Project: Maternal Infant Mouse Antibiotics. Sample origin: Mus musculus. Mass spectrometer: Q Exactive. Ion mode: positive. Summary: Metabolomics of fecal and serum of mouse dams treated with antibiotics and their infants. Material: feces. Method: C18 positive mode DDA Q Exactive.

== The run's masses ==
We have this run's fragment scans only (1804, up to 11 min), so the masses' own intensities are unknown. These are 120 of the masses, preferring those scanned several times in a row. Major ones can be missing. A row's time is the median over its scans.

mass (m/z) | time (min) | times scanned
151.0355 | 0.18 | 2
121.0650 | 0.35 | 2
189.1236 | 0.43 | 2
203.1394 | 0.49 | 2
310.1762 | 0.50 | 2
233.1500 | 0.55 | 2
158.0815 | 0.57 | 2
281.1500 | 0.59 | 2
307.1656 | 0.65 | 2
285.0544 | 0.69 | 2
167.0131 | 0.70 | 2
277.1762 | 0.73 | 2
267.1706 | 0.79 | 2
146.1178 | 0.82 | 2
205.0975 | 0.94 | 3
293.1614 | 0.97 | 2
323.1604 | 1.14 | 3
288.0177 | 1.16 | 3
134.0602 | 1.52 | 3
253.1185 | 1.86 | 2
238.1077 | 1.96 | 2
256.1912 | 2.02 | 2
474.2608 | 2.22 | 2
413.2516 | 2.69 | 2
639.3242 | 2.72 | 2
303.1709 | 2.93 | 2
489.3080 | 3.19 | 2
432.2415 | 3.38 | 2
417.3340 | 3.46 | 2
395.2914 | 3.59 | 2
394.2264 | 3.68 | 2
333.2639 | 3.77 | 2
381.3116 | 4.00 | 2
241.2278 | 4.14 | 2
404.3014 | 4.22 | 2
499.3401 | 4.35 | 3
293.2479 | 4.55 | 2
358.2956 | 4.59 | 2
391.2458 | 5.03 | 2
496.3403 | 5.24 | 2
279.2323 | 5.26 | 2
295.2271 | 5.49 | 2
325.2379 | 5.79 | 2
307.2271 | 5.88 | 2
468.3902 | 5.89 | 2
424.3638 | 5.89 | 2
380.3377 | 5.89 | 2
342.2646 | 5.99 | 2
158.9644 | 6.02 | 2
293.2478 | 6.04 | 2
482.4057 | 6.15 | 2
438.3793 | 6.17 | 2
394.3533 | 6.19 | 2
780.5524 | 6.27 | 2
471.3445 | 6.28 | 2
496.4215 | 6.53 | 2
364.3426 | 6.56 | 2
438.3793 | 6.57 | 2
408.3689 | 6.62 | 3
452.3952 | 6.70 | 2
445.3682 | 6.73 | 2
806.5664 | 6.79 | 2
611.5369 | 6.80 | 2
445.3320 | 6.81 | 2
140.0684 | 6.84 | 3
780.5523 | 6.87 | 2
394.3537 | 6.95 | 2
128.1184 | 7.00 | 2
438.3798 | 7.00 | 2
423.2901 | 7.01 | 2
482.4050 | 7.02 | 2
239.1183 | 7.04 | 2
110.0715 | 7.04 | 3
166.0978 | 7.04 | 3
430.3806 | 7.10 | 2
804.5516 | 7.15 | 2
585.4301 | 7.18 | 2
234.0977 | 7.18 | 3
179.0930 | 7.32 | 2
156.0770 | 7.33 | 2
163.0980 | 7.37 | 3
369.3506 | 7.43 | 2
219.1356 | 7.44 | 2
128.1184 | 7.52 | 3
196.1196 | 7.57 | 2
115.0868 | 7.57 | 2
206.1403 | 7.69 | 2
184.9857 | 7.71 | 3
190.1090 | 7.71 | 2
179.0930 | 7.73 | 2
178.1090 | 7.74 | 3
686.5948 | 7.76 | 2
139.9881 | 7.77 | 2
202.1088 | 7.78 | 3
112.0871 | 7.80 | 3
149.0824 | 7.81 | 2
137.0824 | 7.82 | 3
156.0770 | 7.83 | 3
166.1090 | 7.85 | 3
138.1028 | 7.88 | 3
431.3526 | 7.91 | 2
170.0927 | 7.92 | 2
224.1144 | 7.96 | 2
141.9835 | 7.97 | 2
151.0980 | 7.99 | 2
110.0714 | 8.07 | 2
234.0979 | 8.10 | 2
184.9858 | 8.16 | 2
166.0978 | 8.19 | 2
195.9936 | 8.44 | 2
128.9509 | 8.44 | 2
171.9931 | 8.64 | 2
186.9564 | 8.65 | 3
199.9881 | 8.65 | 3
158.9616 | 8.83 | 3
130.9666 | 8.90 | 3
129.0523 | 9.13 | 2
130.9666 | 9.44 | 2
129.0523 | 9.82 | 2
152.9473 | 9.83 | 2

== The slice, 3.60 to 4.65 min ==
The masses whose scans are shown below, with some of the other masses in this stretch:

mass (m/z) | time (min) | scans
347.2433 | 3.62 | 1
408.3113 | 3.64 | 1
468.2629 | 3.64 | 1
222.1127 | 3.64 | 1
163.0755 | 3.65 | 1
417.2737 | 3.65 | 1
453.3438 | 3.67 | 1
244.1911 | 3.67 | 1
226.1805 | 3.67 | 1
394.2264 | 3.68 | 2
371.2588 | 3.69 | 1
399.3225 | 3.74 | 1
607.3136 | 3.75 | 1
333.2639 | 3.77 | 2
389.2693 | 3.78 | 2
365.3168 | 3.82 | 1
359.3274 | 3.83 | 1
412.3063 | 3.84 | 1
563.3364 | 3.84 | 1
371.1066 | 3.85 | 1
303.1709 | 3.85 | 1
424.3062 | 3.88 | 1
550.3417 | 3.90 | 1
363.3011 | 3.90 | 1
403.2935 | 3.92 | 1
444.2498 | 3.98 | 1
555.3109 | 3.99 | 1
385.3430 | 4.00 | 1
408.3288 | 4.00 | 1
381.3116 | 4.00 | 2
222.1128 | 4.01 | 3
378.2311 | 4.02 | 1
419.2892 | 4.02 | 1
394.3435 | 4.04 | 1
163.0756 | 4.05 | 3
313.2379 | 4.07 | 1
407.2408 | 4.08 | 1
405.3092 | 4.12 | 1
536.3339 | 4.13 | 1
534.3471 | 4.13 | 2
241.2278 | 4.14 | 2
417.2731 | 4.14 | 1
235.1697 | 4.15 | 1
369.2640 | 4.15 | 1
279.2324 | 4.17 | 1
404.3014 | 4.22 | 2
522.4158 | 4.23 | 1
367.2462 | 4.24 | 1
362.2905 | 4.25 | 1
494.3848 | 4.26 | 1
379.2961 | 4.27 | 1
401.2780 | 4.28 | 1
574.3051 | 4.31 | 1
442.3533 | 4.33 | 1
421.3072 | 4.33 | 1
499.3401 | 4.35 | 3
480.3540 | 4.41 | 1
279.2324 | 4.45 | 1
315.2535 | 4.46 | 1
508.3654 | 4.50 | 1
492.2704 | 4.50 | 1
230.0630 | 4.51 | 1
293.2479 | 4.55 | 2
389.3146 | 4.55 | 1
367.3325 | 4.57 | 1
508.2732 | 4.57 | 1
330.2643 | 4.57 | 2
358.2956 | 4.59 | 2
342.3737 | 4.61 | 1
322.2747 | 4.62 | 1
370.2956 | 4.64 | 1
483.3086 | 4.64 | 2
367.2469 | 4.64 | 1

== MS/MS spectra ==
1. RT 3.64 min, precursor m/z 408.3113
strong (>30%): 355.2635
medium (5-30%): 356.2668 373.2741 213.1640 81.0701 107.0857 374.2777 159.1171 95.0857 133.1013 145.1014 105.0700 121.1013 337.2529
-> Tentatively 7alpha-hydroxy-3-oxo-5beta-cholan-24-oate, CC(CCC(=O)O)C1CCC2C3C(O)CC4CC(=O)CCC4(C)C3CCC12C or a related isomer (C24H38O4, [M+NH4]+).
Peaks: 373.2741 C24H37O3+ (loss of H2O + NH3) | 355.2635 C24H35O2+ (loss of 2 H2O + NH3) | 337.2529 C24H33O+ | 213.1640 C16H21+ | 159.1171 C12H15+ | 145.1014 C11H13+ | 133.1013 C10H13+ | 121.1013 C9H13+ | 107.0857 C8H11+ | 105.0700 C8H9+ | 95.0857 C7H11+ | 81.0701 C6H9+

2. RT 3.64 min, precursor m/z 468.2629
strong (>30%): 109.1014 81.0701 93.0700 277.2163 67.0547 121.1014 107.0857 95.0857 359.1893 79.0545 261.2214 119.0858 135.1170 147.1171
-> Fragments with one fitting formula: 147.1171 C11H15+, 135.1170 C10H15+, 121.1014 C9H13+, 119.0858 C9H11+, 109.1014 C8H13+, 107.0857 C8H11+, 95.0857 C7H11+, 93.0700 C7H9+, 81.0701 C6H9+, 79.0545 C6H7+, 67.0547 C5H7+. Candidate ion formulas, none certain: C21H42NO8S+ 0.42.

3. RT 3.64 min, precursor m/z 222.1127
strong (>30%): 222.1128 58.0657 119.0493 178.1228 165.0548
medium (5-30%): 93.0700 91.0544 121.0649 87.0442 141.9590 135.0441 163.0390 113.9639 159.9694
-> Ion formula C12H16NO3+; adduct and structure open.
Peaks: 222.1128 C12H16NO3+ (precursor) | 178.1228 C11H16NO+ (loss of CO2) | 165.0548 C9H9O3+ (loss of C3H7N) | 163.0390 C9H7O3+ (loss of C3H9N) | 135.0441 C8H7O2+ (loss of C4H9NO) | 121.0649 C8H9O+ | 119.0493 C8H7O+ | 93.0700 C7H9+ | 91.0544 C7H7+ | 87.0442 C4H7O2+ | 58.0657 C3H8N+

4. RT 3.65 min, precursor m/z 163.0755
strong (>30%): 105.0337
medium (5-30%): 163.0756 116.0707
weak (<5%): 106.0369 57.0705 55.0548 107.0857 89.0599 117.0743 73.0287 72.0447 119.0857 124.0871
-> Ion formula C10H11O2+; adduct and structure open.
Peaks: 163.0756 C10H11O2+ (precursor) | 105.0337 C7H5O+ (loss of C3H6O)
Possible structures for C10H10O2 [M+H]+ (probability): Benzoylacetone, CC(=O)CC(=O)c1ccccc1: 0.48 | Allyl benzoate, C=CCOC(=O)c1ccccc1: 0.10 | not listed: 0.42

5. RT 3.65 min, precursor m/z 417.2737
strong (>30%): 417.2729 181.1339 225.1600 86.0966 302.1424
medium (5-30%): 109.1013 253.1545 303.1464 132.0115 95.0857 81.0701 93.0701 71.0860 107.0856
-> Tentative composition C22H38N2NaO4+. Another ion of the same compound would help confirm this.
Peaks: 417.2729 C22H38N2NaO4+ (precursor) | 253.1545 C13H21N2O3+ | 225.1600 C12H21N2O2+ | 181.1339 C10H17N2O+ | 109.1013 C8H13+ | 107.0856 C8H11+ | 95.0857 C7H11+ | 93.0701 C7H9+ | 86.0966 C5H12N+ | 81.0701 C6H9+ | 71.0860 C5H11+

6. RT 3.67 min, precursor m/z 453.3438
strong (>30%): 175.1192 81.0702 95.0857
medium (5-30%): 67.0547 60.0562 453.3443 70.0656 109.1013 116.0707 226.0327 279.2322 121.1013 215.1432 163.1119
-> Candidate ion formulas, none certain: C24H45N4O4+ 0.52. If right, neutral C24H44N4O4, [M+H]+. Assuming C24H45N4O4+: assigned product ions: 279.2322 C18H31O2+, 215.1432 C15H19O+, 175.1192 C6H15N4O2+, 163.1119 C11H15O+, 121.1013 C9H13+, 116.0707 C5H10NO2+, 109.1013 C8H13+, 95.0857 C7H11+, 81.0702 C6H9+, 70.0656 C4H8N+, 67.0547 C5H7+.

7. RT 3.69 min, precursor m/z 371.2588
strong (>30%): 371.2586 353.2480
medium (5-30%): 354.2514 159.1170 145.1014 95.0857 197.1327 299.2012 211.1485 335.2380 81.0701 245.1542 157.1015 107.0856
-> Ion formula C24H35O3+; adduct and structure open.
Peaks: 371.2586 C24H35O3+ (precursor) | 353.2480 C24H33O2+ (loss of H2O) | 335.2380 C24H31O+ (loss of 2 H2O) | 299.2012 C20H27O2+ (loss of C4H8O) | 245.1542 C16H21O2+ | 211.1485 C16H19+ | 197.1327 C15H17+ | 159.1170 C12H15+ | 157.1015 C12H13+ | 145.1014 C11H13+ | 107.0856 C8H11+ | 95.0857 C7H11+ | 81.0701 C6H9+

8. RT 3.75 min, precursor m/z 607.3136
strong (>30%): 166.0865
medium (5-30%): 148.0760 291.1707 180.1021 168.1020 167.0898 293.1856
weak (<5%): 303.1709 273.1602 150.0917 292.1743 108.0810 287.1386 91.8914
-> Ion formula C33H43N4O7+; adduct and structure open.
Peaks: 303.1709 C17H23N2O3+ | 293.1856 C16H25N2O3+ | 291.1707 C16H23N2O3+ | 180.1021 C10H14NO2+ | 168.1020 C9H14NO2+ | 166.0865 C9H12NO2+ | 148.0760 C9H10NO+

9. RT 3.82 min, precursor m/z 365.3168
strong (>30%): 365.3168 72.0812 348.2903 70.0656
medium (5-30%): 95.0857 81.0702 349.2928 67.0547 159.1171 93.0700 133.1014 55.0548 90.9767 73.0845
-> Ion formula C22H41N2O2+; adduct and structure open.
Peaks: 365.3168 C22H41N2O2+ (precursor) | 348.2903 C22H38NO2+ (loss of NH3) | 159.1171 C12H15+ | 133.1014 C10H13+ | 95.0857 C7H11+ | 93.0700 C7H9+ | 81.0702 C6H9+ | 72.0812 C4H10N+ | 70.0656 C4H8N+ | 67.0547 C5H7+ | 55.0548 C4H7+

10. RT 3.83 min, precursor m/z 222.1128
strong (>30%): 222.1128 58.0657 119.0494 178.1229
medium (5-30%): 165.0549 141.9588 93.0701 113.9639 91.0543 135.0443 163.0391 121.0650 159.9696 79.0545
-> Ion formula C12H16NO3+; adduct and structure open.
Peaks: 222.1128 C12H16NO3+ (precursor) | 178.1229 C11H16NO+ (loss of CO2) | 165.0549 C9H9O3+ (loss of C3H7N) | 163.0391 C9H7O3+ (loss of C3H9N) | 135.0443 C8H7O2+ (loss of C4H9NO) | 121.0650 C8H9O+ | 119.0494 C8H7O+ | 93.0701 C7H9+ | 91.0543 C7H7+ | 79.0545 C6H7+ | 58.0657 C3H8N+

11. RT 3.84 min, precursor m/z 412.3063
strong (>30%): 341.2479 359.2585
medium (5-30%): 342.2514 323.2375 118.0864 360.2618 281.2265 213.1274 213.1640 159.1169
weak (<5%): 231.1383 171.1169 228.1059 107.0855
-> Ion formula C23H42NO5+; adduct and structure open. Class: Steroids and steroid derivatives.
Peaks: 359.2585 C23H35O3+ (loss of 2 H2O + NH3) | 341.2479 C23H33O2+ | 323.2375 C23H31O+ | 281.2265 C21H29+ | 213.1640 C16H21+ | 213.1274 C15H17O+ | 159.1169 C12H15+

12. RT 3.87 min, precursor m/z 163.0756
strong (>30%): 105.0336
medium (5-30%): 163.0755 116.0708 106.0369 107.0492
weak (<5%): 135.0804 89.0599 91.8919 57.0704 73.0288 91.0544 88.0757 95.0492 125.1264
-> Ion formula C10H11O2+; adduct and structure open. May be an in-source fragment.
Peaks: 163.0755 C10H11O2+ (precursor) | 135.0804 C9H11O+ (loss of CO) | 107.0492 C7H7O+ (loss of C3H4O) | 105.0336 C7H5O+ (loss of C3H6O)

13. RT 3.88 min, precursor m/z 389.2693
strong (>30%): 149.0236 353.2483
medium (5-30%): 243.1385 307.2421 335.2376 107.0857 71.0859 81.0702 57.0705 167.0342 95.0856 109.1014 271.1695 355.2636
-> Ion formula C24H37O4+; adduct and structure open.
Peaks: 353.2483 C24H33O2+ (loss of 2 H2O) | 335.2376 C24H31O+ (loss of 3 H2O) | 307.2421 C23H31+ | 271.1695 C18H23O2+ | 243.1385 C16H19O2+ | 167.0342 C8H7O4+ | 149.0236 C8H5O3+ | 109.1014 C8H13+ | 107.0857 C8H11+ | 95.0856 C7H11+ | 81.0702 C6H9+ | 71.0859 C5H11+ | 57.0705 C4H9+

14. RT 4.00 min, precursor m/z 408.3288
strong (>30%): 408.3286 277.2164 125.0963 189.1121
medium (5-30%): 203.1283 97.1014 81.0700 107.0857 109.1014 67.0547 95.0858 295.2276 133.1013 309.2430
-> Fragments with one fitting formula: 133.1013 C10H13+, 125.0963 C8H13O+, 109.1014 C8H13+, 107.0857 C8H11+, 97.1014 C7H13+, 95.0858 C7H11+, 81.0700 C6H9+, 67.0547 C5H7+.

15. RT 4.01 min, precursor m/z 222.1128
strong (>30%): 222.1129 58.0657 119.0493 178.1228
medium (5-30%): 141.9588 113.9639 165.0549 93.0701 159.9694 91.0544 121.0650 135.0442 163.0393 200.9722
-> Ion formula C12H16NO3+; adduct and structure open.
Peaks: 222.1129 C12H16NO3+ (precursor) | 178.1228 C11H16NO+ (loss of CO2) | 165.0549 C9H9O3+ (loss of C3H7N) | 163.0393 C9H7O3+ (loss of C3H9N) | 135.0442 C8H7O2+ (loss of C4H9NO) | 121.0650 C8H9O+ | 119.0493 C8H7O+ | 93.0701 C7H9+ | 91.0544 C7H7+ | 58.0657 C3H8N+

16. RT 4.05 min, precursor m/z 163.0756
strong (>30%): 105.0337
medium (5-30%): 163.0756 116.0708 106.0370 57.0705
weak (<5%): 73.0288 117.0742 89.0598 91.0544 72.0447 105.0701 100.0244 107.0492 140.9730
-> Ion formula C10H11O2+; adduct and structure open. May be an in-source fragment.
Peaks: 163.0756 C10H11O2+ (precursor) | 105.0337 C7H5O+ (loss of C3H6O) | 73.0288 C3H5O2+ (loss of C7H6)

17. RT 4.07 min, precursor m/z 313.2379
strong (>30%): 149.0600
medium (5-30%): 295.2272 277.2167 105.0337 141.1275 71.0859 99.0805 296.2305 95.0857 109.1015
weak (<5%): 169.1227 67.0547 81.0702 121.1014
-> A weak lead: FA 18:2;O2, C18H32O4, [M+H]+.
Peaks: 295.2272 C18H31O3+ (loss of H2O) | 277.2167 C18H29O2+ (loss of 2 H2O) | 169.1227 C10H17O2+ | 149.0600 C9H9O2+ | 141.1275 C9H17O+ | 121.1014 C9H13+ | 109.1015 C8H13+ | 105.0337 C7H5O+ | 99.0805 C6H11O+ | 95.0857 C7H11+ | 81.0702 C6H9+ | 71.0859 C5H11+ | 67.0547 C5H7+

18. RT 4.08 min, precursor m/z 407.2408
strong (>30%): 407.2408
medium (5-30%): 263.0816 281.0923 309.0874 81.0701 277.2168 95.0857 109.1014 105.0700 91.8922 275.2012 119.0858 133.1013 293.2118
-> Fragments with one fitting formula: 133.1013 C10H13+, 119.0858 C9H11+, 109.1014 C8H13+, 105.0700 C8H9+, 95.0857 C7H11+, 81.0701 C6H9+.

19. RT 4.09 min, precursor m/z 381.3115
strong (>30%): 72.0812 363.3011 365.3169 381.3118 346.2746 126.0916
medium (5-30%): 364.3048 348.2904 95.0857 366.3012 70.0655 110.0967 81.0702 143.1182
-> C22H41N2O3+; most likely C22H40N2O3 as [M+H]+. No structure assigned.
Peaks: 381.3118 C22H41N2O3+ (precursor) | 363.3011 C22H39N2O2+ (loss of H2O) | 346.2746 C22H36NO2+ (loss of H2O + NH3) | 143.1182 C7H15N2O+ | 126.0916 C7H12NO+ | 110.0967 C7H12N+ | 95.0857 C7H11+ | 81.0702 C6H9+ | 72.0812 C4H10N+ | 70.0655 C4H8N+
Possible structures for C22H40N2O3 [M+H]+ (probability): CCCCCC(O)C=CC1CCC(=O)C1CCCCC(=O)NCCCCN (in silico): 0.10 | not listed: 0.90

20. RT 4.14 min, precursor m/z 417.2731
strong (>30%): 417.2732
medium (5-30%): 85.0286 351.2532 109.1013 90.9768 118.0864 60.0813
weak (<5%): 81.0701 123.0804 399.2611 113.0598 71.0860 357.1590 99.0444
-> Ion formula C22H38N2NaO4+; adduct and structure open. Another ion of the same compound would help confirm this.
Peaks: 417.2732 C22H38N2NaO4+ (precursor) | 351.2532 C21H35O4+ (loss of CH3N2Na) | 123.0804 C8H11O+ | 118.0864 C5H12NO2+ | 113.0598 C6H9O2+ | 109.1013 C8H13+ | 99.0444 C5H7O2+ | 85.0286 C4H5O2+ | 81.0701 C6H9+ | 71.0860 C5H11+ | 60.0813 C3H10N+

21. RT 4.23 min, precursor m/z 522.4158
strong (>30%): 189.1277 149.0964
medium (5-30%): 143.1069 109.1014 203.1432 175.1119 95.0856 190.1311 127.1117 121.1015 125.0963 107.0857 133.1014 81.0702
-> Tentative composition C31H56NO5+.
Peaks: 203.1432 C14H19O+ | 189.1277 C13H17O+ | 175.1119 C12H15O+ | 149.0964 C10H13O+ | 143.1069 C8H15O2+ | 133.1014 C10H13+ | 127.1117 C8H15O+ | 125.0963 C8H13O+ | 121.1015 C9H13+ | 109.1014 C8H13+ | 107.0857 C8H11+ | 95.0856 C7H11+ | 81.0702 C6H9+

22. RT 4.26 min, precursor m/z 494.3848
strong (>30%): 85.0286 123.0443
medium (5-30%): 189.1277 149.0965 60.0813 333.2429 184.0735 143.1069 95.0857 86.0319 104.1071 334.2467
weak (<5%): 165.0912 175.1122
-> acylcarnitine; CAR 22:3;O; C29H51NO5; [M+H]+.
Peaks: 333.2429 C21H33O3+ | 189.1277 C13H17O+ | 175.1122 C12H15O+ | 165.0912 C10H13O2+ | 149.0965 C10H13O+ | 143.1069 C8H15O2+ | 123.0443 C7H7O2+ | 104.1071 C5H14NO+ | 95.0857 C7H11+ | 85.0286 C4H5O2+ | 60.0813 C3H10N+

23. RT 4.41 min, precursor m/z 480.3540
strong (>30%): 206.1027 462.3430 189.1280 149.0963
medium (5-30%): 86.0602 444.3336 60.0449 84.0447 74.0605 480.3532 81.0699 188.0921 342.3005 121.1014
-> Ion formula C24H50NO8+; adduct and structure open.
Peaks: 480.3532 C24H50NO8+ (precursor) | 462.3430 C24H48NO7+ (loss of H2O) | 444.3336 C24H46NO6+ (loss of 2 H2O) | 342.3005 C20H40NO3+ | 206.1027 C8H16NO5+ | 189.1280 C13H17O+ | 188.0921 C8H14NO4+ | 149.0963 C10H13O+ | 121.1014 C9H13+ | 86.0602 C4H8NO+ | 84.0447 C4H6NO+ | 81.0699 C6H9+ | 74.0605 C3H8NO+ | 60.0449 C2H6NO+

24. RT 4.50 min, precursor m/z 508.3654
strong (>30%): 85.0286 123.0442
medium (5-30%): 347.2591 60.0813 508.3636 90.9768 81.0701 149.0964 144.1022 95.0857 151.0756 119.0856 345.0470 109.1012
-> Fragments are those of a acylcarnitine. Mass fits CAR 22:4;O2, C29H49NO6, as [M+H]+.
Peaks: 508.3636 C29H50NO6+ (precursor) | 347.2591 C22H35O3+ | 151.0756 C9H11O2+ | 149.0964 C10H13O+ | 144.1022 C7H14NO2+ | 123.0442 C7H7O2+ | 119.0856 C9H11+ | 109.1012 C8H13+ | 95.0857 C7H11+ | 85.0286 C4H5O2+ | 81.0701 C6H9+ | 60.0813 C3H10N+

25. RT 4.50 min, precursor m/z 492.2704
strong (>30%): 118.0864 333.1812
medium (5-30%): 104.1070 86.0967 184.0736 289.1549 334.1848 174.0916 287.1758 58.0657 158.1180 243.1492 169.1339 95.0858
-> Fragments with one fitting formula: 169.1339 C9H17N2O+, 158.1180 C8H16NO2+, 118.0864 C5H12NO2+, 104.1070 C5H14NO+, 95.0858 C7H11+, 86.0967 C5H12N+, 58.0657 C3H8N+. Often a marker: 104.1070 (choline); isomers are possible. Candidate ion formulas, none certain: C25H38N3O7+ 0.11.

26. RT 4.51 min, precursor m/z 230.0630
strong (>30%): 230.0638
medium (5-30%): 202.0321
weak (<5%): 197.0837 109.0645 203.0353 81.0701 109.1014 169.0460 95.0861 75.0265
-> C13H12NOS+; most likely C13H11NOS as [M+H]+. No structure assigned.
Peaks: 230.0638 C13H12NOS+ (precursor) | 202.0321 C11H8NOS+ (loss of C2H4) | 109.0645 C7H9O+ | 75.0265 C3H7S+
Possible structures for C13H11NOS [M+H]+ (probability): CCN1C(=O)c2cccc3c(S)ccc1c23 (in silico): 0.13 | not listed: 0.87

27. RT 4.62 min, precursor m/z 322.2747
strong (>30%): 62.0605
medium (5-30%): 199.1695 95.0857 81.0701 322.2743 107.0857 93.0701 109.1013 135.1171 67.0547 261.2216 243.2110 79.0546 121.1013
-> C20H36NO2+; most likely C20H35NO2 as [M+H]+. No structure assigned.
Peaks: 322.2743 C20H36NO2+ (precursor) | 261.2216 C18H29O+ (loss of C2H7NO) | 243.2110 C18H27+ | 199.1695 C12H23O2+ | 135.1171 C10H15+ | 121.1013 C9H13+ | 109.1013 C8H13+ | 107.0857 C8H11+ | 95.0857 C7H11+ | 93.0701 C7H9+ | 81.0701 C6H9+ | 79.0546 C6H7+ | 67.0547 C5H7+ | 62.0605 C2H8NO+

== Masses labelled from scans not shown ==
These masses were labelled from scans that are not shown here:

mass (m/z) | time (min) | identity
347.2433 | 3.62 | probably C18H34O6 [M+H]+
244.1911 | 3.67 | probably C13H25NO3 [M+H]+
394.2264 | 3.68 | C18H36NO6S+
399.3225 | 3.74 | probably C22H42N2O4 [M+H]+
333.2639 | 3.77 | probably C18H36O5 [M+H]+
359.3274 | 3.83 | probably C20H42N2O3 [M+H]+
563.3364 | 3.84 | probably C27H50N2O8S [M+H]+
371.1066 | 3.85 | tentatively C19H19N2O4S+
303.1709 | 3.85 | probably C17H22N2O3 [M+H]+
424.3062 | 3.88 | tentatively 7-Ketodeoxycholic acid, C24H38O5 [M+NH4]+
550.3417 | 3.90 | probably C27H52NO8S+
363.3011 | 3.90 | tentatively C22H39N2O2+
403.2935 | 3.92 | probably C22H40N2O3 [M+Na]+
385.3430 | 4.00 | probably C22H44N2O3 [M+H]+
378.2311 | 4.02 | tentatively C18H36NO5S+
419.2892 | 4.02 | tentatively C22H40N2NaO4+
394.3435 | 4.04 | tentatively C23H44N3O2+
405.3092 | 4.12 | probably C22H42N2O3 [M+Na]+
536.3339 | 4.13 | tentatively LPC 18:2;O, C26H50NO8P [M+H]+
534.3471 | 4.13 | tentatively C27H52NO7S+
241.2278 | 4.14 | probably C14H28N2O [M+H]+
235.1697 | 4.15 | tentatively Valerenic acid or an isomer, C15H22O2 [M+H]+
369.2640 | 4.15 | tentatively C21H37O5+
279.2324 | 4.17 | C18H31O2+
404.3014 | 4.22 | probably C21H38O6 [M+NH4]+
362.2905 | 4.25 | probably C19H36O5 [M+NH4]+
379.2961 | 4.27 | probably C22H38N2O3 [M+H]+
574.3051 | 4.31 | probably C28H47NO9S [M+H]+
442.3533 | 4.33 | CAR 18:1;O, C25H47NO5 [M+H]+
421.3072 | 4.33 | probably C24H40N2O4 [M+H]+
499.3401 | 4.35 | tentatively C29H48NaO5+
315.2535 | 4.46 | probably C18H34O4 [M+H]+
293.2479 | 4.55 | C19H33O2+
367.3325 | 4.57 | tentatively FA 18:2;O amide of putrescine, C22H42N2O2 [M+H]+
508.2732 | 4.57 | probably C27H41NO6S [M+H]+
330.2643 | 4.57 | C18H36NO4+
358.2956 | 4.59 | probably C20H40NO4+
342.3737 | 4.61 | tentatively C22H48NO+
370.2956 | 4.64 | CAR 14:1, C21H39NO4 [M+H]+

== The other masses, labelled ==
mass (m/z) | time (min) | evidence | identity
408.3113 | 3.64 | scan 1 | tentatively 7alpha-hydroxy-3-oxo-5beta-cholan-24-oate or an isomer, C24H38O4 [M+NH4]+
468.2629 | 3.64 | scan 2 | no label
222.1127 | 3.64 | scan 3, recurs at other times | C12H16NO3+ (perhaps background, or a peak's tail)
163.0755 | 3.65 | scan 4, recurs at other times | C10H11O2+ (perhaps background, or a peak's tail)
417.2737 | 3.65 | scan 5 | tentatively C22H38N2NaO4+
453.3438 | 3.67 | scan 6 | no label
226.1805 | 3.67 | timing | probably [M+H-H2O]+ of the molecule that gives 244.1911 (C13H25NO3)
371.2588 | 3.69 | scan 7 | C24H35O3+
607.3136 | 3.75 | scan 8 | C33H43N4O7+
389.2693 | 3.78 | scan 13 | C24H37O4+
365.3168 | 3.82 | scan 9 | C22H41N2O2+
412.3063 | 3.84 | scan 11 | C23H42NO5+
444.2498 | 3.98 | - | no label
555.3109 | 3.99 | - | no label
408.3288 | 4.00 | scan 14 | no label
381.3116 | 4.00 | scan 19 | probably C22H40N2O3 [M+H]+
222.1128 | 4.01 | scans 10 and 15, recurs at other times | C12H16NO3+ (perhaps background, or a peak's tail)
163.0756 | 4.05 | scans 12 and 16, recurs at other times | C10H11O2+ (perhaps background, or a peak's tail)
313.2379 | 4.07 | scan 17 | tentatively FA 18:2;O2, C18H32O4 [M+H]+
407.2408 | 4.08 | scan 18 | no label
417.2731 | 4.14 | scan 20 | probably C22H38N2NaO4+
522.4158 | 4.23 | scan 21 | tentatively C31H56NO5+
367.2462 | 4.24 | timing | probably [M+Na]+ of the molecule that gives 362.2905 (C19H36O5)
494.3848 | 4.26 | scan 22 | CAR 22:3;O, C29H51NO5 [M+H]+
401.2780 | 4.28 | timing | probably [M+Na]+ of the molecule that gives 379.2961 (C22H38N2O3)
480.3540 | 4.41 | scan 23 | C24H50NO8+
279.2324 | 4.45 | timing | probably [M+H-2H2O]+ of the molecule that gives 315.2535 (C18H34O4)
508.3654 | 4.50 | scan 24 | CAR 22:4;O2, C29H49NO6 [M+H]+
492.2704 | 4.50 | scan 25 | no label
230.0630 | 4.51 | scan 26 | probably C13H11NOS [M+H]+
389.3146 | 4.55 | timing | probably [M+Na]+ of the molecule that gives 367.3325 (tentatively FA 18:2;O amide of putrescine)
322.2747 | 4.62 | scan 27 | probably C20H35NO2 [M+H]+
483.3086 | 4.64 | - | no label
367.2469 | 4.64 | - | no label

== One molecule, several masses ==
- At 3.67 min, 2 masses probably come from one molecule, C13H25NO3: 244.1911 [M+H]+ and 226.1805 [M+H-H2O]+.
- At 4.25 min, 2 masses probably come from one molecule, C19H36O5: 362.2905 [M+NH4]+ and 367.2462 [M+Na]+.
- At 4.27 min, 2 masses probably come from one molecule, C22H38N2O3: 379.2961 [M+H]+ and 401.2780 [M+Na]+.
- At 4.46 min, 2 masses probably come from one molecule, C18H34O4: 315.2535 [M+H]+ and 279.2324 [M+H-2H2O]+.
- At 4.57 min, 2 masses probably come from one molecule, tentatively FA 18:2;O amide of putrescine (C22H42N2O2): 367.3325 [M+H]+ and 389.3146 [M+Na]+.